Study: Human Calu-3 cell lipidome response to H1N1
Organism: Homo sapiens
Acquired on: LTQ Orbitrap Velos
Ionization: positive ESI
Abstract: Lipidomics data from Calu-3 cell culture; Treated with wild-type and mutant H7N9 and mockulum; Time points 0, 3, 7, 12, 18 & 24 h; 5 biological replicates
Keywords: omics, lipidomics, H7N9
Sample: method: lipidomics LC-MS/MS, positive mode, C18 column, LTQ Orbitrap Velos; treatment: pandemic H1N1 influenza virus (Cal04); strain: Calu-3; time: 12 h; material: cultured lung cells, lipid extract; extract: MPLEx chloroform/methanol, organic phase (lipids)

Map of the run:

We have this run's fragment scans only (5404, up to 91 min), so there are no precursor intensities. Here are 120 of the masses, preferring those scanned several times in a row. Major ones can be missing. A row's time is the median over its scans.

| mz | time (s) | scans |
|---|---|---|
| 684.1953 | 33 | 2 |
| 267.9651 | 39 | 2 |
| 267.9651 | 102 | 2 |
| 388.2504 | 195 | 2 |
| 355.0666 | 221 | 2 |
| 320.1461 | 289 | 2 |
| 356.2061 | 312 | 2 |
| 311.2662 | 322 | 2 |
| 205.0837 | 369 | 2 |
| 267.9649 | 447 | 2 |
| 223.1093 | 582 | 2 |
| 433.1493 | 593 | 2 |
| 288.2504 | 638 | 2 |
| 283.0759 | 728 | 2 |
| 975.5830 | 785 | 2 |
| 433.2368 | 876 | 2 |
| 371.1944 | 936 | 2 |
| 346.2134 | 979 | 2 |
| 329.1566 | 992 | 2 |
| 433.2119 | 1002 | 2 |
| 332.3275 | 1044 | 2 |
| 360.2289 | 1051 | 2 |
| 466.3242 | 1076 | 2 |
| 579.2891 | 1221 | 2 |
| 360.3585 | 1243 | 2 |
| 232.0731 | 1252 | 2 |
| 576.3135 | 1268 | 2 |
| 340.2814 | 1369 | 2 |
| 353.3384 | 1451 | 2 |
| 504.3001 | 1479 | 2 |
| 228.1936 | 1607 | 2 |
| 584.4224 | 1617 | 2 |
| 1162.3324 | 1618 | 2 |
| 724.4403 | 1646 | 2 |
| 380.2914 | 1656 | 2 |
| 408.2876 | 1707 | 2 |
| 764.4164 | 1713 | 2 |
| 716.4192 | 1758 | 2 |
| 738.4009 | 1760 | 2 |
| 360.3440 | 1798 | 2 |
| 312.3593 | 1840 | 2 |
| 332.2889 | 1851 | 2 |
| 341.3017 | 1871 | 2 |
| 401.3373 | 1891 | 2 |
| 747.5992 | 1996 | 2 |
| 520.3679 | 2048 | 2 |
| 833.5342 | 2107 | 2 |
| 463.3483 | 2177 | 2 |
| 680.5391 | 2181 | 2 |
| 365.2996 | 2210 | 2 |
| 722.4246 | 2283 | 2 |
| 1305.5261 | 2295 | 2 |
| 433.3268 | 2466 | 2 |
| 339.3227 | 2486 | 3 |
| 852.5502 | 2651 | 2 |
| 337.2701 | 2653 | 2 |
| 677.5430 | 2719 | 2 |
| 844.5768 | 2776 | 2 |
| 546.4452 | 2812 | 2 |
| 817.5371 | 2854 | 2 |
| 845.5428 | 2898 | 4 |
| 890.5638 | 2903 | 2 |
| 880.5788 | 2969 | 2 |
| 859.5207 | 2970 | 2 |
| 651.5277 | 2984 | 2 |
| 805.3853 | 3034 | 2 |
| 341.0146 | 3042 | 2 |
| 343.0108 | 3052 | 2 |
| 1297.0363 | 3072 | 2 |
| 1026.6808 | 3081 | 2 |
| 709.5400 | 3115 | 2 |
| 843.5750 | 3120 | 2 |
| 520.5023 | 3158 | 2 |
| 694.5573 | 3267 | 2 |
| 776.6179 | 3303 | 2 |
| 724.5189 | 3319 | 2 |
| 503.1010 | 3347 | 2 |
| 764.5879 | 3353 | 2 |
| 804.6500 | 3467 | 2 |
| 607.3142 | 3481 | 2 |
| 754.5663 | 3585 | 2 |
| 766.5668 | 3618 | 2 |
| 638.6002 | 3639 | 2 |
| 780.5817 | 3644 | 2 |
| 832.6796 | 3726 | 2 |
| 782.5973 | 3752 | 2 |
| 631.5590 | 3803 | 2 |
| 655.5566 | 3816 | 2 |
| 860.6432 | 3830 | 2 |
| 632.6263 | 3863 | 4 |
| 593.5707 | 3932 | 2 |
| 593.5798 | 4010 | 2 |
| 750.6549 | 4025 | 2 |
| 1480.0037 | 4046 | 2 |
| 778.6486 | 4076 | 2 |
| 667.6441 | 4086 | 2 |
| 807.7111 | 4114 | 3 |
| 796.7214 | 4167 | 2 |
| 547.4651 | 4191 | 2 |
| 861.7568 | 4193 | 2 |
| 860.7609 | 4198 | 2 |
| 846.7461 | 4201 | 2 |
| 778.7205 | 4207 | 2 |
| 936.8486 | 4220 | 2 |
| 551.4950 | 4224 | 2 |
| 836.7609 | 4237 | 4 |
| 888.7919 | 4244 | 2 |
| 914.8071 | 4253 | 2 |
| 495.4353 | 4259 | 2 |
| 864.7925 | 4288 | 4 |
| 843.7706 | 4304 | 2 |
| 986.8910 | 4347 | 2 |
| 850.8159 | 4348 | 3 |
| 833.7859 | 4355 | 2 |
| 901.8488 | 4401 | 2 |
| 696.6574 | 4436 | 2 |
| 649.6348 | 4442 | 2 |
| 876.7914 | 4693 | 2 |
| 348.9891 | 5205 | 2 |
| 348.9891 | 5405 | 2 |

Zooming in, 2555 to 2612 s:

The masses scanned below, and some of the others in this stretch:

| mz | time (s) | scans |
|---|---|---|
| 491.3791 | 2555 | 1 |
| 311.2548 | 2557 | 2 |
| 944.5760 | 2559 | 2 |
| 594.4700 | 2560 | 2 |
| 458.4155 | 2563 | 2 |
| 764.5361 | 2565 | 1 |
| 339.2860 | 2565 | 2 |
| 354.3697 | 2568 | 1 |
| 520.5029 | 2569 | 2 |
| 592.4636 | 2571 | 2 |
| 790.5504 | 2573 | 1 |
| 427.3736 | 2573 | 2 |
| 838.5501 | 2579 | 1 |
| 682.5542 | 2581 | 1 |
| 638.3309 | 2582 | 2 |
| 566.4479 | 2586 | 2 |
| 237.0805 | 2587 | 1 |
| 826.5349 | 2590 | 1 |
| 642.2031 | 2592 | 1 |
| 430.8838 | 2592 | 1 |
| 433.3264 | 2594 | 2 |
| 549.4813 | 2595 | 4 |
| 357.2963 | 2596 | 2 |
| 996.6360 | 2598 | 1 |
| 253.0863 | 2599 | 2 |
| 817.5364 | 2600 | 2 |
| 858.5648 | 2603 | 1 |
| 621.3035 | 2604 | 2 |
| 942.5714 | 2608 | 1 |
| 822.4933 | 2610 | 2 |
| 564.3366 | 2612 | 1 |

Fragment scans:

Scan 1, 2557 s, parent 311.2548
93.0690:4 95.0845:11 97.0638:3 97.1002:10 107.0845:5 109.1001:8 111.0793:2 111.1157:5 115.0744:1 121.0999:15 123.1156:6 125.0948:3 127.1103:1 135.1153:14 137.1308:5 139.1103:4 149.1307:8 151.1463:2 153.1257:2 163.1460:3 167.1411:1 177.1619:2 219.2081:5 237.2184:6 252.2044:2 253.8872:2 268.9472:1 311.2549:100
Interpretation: The ion is C19H35O3+. (p = 1.00).
Peak assignments: m/z 311.2549 C19H35O3+ precursor; m/z 237.2184 C16H29O+ loss of C3H6O2; m/z 219.2081 C16H27+ loss of C3H8O3; m/z 177.1619 C13H21+; m/z 167.1411 C11H19O+; m/z 163.1460 C12H19+; m/z 153.1257 C10H17O+; m/z 151.1463 C11H19+; m/z 149.1307 C11H17+; m/z 139.1103 C9H15O+; m/z 137.1308 C10H17+; m/z 135.1153 C10H15+; m/z 127.1103 C8H15O+; m/z 125.0948 C8H13O+; m/z 123.1156 C9H15+; m/z 121.0999 C9H13+; m/z 115.0744 C6H11O2+; m/z 111.1157 C8H15+; m/z 111.0793 C7H11O+; m/z 109.1001 C8H13+; m/z 107.0845 C8H11+; m/z 97.1002 C7H13+; m/z 97.0638 C6H9O+; m/z 95.0845 C7H11+; m/z 93.0690 C7H9+

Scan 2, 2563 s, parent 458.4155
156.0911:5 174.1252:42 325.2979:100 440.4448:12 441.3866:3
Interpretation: The ion is C27H56NO4+. A better scan would help confirm this.

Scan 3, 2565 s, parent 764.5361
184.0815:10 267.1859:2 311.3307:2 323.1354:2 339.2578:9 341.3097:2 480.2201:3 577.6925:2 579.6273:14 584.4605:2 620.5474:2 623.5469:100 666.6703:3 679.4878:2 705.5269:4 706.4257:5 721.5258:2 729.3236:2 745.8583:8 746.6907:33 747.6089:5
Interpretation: Ion formula probably C40H79NO10P+.
Peak assignments: m/z 623.5469 C39H76O3P+

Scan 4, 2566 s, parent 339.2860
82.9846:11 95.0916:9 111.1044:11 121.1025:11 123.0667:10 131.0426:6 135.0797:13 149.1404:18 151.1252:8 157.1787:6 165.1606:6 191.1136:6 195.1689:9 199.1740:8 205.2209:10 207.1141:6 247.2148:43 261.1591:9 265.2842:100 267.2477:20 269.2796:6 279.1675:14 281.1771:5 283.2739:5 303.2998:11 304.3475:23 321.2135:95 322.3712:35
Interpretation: The ion is C21H39O3+. A better scan would help confirm this. Some main peaks are unassigned, so the spectrum may be mixed.

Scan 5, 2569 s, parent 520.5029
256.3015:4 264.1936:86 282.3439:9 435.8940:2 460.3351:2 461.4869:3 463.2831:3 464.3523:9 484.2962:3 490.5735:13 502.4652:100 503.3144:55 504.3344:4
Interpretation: The ion is C34H66NO2+. A better scan would help confirm this. Some main peaks are unassigned, so the spectrum may be mixed.

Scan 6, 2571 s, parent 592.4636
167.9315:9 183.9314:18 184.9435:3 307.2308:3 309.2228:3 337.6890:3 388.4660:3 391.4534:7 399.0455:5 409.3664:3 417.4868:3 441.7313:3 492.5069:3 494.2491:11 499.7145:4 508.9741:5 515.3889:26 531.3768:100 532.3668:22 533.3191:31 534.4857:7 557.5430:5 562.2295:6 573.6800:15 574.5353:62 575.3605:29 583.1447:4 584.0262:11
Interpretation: The ion is C32H67NO6P+. A better scan would help confirm this. Some main peaks are unassigned, so the spectrum may be mixed.

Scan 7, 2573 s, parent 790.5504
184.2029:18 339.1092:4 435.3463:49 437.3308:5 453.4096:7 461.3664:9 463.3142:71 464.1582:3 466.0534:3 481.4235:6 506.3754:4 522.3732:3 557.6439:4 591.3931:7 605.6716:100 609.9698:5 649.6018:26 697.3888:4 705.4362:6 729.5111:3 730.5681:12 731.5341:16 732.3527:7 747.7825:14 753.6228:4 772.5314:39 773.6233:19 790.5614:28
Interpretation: Ion formula probably C42H81NO10P+. A better scan would help confirm this.

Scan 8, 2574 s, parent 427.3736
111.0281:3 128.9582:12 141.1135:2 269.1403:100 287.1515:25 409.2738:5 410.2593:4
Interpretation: The ion is C26H51O4+. A better scan would help confirm this. Some main peaks are unassigned, so the spectrum may be mixed.

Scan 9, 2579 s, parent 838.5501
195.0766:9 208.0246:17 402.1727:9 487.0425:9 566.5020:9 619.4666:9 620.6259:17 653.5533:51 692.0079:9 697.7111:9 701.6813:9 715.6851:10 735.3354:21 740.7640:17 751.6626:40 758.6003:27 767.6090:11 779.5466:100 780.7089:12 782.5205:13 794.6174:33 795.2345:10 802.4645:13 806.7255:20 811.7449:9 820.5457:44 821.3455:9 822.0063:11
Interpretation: Ion formula probably C46H81NO10P+.

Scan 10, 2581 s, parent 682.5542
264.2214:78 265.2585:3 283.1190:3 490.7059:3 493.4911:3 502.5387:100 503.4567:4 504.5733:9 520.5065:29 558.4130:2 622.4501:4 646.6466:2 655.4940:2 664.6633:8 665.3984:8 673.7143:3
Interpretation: Ion formula probably C40H76NO7+. A better scan would help confirm this.

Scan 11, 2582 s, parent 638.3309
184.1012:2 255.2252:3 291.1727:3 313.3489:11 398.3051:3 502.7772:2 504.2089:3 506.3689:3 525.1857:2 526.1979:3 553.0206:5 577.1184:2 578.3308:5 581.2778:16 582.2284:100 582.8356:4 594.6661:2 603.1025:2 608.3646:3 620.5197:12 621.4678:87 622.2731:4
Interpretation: Ion formula probably C33H54NO7P2+. Another ion of the same compound would help confirm this. Some main peaks are unassigned, so the spectrum may be mixed.

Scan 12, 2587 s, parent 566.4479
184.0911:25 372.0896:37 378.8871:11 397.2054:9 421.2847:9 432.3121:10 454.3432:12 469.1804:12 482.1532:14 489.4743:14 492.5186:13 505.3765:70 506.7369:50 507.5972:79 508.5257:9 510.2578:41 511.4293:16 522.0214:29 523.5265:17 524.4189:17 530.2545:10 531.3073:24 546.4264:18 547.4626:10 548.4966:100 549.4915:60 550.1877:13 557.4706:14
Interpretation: The ion is C30H65NO6P+. A better scan would help confirm this. Some main peaks are unassigned, so the spectrum may be mixed.

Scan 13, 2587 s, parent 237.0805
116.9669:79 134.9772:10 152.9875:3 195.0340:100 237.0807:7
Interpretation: Reads as inorganic or metal-containing ion. (p = 0.93)

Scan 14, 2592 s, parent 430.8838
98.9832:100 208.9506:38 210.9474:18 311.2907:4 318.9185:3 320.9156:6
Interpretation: Reads as inorganic or metal-containing ion. (p = 0.80)

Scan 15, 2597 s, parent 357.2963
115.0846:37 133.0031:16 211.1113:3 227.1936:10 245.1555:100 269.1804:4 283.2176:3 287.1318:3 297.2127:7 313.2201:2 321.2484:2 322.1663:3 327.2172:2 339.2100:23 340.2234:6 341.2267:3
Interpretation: Ion formula probably C21H41O4+. Another ion of the same compound would help confirm this. Some main peaks are unassigned, so the spectrum may be mixed.

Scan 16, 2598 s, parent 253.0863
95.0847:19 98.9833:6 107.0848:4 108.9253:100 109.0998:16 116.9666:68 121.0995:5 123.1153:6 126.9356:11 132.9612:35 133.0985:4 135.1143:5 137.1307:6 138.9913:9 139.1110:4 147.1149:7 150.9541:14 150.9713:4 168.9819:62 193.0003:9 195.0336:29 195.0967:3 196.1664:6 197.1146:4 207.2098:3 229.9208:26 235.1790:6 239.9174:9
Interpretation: Fragments with one fitting formula: 147.1149 C11H15+, 123.1153 C9H15+, 121.0995 C9H13+, 109.0998 C8H13+, 95.0847 C7H11+. No confident formula. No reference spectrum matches.

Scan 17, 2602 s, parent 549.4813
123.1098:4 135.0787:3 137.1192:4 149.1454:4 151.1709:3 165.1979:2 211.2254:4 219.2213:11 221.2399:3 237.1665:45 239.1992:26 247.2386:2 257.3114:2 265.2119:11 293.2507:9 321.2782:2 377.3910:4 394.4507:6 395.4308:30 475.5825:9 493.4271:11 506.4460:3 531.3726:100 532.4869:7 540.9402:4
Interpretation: The ion is C35H65O4+. A better scan would help confirm this. Some main peaks are unassigned, so the spectrum may be mixed.

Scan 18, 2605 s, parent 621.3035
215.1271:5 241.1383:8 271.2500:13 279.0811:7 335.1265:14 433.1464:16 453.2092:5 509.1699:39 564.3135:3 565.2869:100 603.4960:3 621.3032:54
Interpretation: The ion is C33H51O7P2+. A better scan would help confirm this.

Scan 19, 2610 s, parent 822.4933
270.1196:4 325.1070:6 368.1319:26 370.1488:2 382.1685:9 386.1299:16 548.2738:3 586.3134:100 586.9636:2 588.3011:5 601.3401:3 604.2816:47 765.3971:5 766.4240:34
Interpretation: Ion formula probably C48H69N3NaO7+. A better scan would help confirm this.

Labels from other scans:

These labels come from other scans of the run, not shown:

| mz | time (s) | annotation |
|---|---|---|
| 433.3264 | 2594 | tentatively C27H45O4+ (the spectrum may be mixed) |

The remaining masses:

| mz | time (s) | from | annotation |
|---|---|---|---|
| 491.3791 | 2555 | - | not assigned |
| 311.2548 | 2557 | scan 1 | C19H35O3+ |
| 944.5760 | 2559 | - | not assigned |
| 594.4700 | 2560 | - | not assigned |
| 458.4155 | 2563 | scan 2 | probably C27H56NO4+ |
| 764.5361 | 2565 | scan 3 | tentatively C40H79NO10P+ |
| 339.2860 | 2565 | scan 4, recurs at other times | probably C21H39O3+ (the spectrum may be mixed) (perhaps background, or a peak's tail) |
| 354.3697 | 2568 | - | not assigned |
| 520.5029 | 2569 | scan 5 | probably C34H66NO2+ (the spectrum may be mixed) |
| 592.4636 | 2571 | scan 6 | probably C32H67NO6P+ (the spectrum may be mixed) |
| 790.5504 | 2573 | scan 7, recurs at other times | tentatively C42H81NO10P+ (perhaps background, or a peak's tail) |
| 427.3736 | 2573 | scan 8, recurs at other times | probably C26H51O4+ (the spectrum may be mixed) (perhaps background, or a peak's tail) |
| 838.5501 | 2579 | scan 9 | tentatively C46H81NO10P+ |
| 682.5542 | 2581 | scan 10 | tentatively C40H76NO7+ |
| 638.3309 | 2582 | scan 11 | tentatively C33H54NO7P2+ (the spectrum may be mixed) |
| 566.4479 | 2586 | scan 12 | probably C30H65NO6P+ (the spectrum may be mixed) |
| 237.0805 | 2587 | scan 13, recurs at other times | probably an inorganic or metal-containing ion (perhaps background, or a peak's tail) |
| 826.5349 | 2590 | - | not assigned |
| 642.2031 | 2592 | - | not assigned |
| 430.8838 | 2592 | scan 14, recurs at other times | probably an inorganic or metal-containing ion (perhaps background, or a peak's tail) |
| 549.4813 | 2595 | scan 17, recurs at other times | probably C35H65O4+ (the spectrum may be mixed) (perhaps background, or a peak's tail) |
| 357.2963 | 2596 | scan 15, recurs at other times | tentatively C21H41O4+ (the spectrum may be mixed) (perhaps background, or a peak's tail) |
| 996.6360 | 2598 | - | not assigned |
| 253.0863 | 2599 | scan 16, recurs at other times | not assigned (perhaps background, or a peak's tail) |
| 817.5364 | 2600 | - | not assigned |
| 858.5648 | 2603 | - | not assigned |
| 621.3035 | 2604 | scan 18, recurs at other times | probably C33H51O7P2+ (perhaps background, or a peak's tail) |
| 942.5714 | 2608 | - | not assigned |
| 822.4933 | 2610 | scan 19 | tentatively C48H69N3NaO7+ |
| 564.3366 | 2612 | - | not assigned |